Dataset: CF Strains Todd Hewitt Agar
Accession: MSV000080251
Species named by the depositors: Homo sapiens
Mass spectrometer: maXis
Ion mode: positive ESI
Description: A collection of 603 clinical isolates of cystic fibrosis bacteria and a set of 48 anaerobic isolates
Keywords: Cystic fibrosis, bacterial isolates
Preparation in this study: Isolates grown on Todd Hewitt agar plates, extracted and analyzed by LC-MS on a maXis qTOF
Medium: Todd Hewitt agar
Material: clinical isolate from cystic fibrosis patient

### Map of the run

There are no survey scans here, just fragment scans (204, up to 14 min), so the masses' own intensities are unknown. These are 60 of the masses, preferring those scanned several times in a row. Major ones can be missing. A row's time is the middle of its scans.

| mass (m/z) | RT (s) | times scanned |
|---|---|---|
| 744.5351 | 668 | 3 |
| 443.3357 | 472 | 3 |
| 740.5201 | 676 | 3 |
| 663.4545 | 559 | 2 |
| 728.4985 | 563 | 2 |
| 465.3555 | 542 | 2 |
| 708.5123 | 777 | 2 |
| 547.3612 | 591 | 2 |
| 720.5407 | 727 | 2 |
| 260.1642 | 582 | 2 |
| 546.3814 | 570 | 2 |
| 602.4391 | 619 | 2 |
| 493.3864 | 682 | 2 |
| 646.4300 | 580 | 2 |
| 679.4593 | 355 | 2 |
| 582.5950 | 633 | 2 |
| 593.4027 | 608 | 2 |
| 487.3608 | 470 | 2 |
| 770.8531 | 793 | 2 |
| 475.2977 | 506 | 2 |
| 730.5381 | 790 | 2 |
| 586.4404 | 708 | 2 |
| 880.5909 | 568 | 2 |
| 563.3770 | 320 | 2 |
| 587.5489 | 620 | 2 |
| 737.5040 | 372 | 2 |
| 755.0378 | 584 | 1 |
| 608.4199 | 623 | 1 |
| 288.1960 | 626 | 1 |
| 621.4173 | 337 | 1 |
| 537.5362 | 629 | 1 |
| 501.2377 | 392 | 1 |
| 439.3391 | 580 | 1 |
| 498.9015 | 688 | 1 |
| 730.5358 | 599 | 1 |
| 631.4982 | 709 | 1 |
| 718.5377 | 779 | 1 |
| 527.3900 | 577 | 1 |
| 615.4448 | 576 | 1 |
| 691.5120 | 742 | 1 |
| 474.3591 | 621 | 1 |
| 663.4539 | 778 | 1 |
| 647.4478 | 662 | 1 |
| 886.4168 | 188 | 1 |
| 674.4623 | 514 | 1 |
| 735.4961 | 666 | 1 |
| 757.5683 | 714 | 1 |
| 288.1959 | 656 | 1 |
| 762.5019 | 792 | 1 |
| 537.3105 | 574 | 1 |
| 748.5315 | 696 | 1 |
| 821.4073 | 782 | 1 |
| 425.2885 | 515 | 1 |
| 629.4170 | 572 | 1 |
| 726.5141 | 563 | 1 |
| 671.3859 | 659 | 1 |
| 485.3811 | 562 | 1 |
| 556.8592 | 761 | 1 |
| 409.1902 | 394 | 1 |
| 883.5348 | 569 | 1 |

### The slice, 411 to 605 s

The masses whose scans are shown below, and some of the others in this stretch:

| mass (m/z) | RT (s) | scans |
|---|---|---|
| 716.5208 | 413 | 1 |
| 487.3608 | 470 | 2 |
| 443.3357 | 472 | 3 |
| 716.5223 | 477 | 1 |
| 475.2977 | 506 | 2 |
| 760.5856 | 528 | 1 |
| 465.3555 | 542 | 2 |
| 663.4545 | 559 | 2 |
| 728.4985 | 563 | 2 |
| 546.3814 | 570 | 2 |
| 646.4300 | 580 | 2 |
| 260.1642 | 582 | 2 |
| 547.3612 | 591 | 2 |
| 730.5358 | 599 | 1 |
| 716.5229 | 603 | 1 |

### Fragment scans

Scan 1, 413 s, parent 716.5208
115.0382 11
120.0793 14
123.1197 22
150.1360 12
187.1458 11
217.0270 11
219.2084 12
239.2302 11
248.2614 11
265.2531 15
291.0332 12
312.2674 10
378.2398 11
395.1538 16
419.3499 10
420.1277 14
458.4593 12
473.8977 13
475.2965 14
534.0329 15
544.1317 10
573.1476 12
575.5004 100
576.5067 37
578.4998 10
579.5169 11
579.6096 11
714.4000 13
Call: phosphatidylethanolamine; PE 34:2; C39H74NO8P; [M+H]+.
Peak assignments: 115.0382 C5H7O3+; 120.0793 C8H10N+; 219.2084 C16H27+; 265.2531 C18H33O+; 312.2674 C22H34N+; 419.3499 C27H47O3+; 575.5004 C37H67O4+

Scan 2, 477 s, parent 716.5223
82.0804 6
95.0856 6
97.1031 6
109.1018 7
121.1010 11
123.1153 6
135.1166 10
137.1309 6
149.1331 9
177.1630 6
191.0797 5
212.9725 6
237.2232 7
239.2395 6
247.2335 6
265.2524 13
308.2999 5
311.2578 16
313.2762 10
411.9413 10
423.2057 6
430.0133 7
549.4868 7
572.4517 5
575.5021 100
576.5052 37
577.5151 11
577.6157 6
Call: Level 3: PE 34:2 | C39H74NO8P | [M+H]+.
Peak assignments: 95.0856 C7H11+; 109.1018 C8H13+; 121.1010 C9H13+; 123.1153 C9H15+; 135.1166 C10H15+; 137.1309 C10H17+; 149.1331 C11H17+; 177.1630 C13H21+; 265.2524 C18H33O+; 311.2578 C19H35O3+; 549.4868 C35H65O4+; 575.5021 C37H67O4+; 577.5151 C37H69O4+

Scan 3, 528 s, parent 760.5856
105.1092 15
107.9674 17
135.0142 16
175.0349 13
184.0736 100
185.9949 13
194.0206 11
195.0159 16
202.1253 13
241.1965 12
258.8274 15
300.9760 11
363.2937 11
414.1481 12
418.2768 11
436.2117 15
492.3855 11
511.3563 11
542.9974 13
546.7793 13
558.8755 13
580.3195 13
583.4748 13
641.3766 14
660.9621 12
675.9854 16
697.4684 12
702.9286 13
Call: Lipid: PC 34:1 (C42H82NO8P, [M+H]+). Only the total of carbons and double bonds is known.
Peak assignments: 175.0349 C3H12O6P+; 185.9949 C6H5NO4P+; 194.0206 C5H9NO5P+; 436.2117 C19H35NO8P+

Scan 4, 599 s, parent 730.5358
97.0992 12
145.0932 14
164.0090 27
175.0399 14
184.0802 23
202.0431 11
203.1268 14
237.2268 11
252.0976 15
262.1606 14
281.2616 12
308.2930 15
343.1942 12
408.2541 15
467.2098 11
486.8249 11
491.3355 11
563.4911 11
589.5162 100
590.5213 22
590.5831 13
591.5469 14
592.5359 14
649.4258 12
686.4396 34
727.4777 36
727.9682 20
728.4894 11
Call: Lipid: PE 35:2 (C40H76NO8P, [M+H]+).
Peak assignments: 164.0090 C4H7NO4P+; 175.0399 C10H7O3+; 203.1268 C10H19O4+; 252.0976 C9H19NO5P+; 308.2930 C20H38NO+; 589.5162 C38H69O4+; 590.5831 C39H76NO2+

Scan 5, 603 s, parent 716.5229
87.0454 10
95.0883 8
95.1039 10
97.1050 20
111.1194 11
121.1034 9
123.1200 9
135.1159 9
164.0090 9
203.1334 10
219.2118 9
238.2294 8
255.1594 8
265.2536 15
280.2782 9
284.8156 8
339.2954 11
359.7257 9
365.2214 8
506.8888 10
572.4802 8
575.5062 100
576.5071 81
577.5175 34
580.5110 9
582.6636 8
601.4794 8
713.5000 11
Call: [M+H]+ of PE 34:2, C39H74NO8P (rule-based lipid annotation). Only the total of carbons and double bonds is known.
Peak assignments: 135.1159 C10H15+; 164.0090 C4H7NO4P+; 219.2118 C16H27+; 255.1594 C14H23O4+; 265.2536 C18H33O+; 365.2214 C21H34O3P+; 572.4802 C33H67NO4P+; 575.5062 C37H67O4+; 576.5071 C33H71NO4P+; 577.5175 C37H69O4+; 601.4794 C38H65O5+

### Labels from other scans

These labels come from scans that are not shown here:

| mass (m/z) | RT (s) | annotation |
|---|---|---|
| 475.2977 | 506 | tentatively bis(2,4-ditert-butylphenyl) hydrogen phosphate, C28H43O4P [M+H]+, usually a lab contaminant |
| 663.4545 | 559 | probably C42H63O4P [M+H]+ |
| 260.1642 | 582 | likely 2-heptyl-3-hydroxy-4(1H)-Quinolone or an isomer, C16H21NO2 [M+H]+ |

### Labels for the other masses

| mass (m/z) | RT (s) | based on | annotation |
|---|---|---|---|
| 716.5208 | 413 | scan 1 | PE 34:2, C39H74NO8P [M+H]+ |
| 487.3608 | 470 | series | likely a PEG-type polymer or detergent, in a series 44.026 Da apart in neutral mass |
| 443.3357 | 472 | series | likely a PEG-type polymer or detergent, in a series 44.026 Da apart in neutral mass |
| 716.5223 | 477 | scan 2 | PE 34:2, C39H74NO8P [M+H]+ |
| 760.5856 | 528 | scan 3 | PC 34:1, C42H82NO8P [M+H]+ |
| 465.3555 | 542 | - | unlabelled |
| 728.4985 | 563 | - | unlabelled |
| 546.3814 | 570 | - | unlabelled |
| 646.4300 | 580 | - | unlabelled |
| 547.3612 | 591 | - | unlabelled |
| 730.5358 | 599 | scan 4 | PE 35:2, C40H76NO8P [M+H]+ |
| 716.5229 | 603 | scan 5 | PE 34:2, C39H74NO8P [M+H]+ |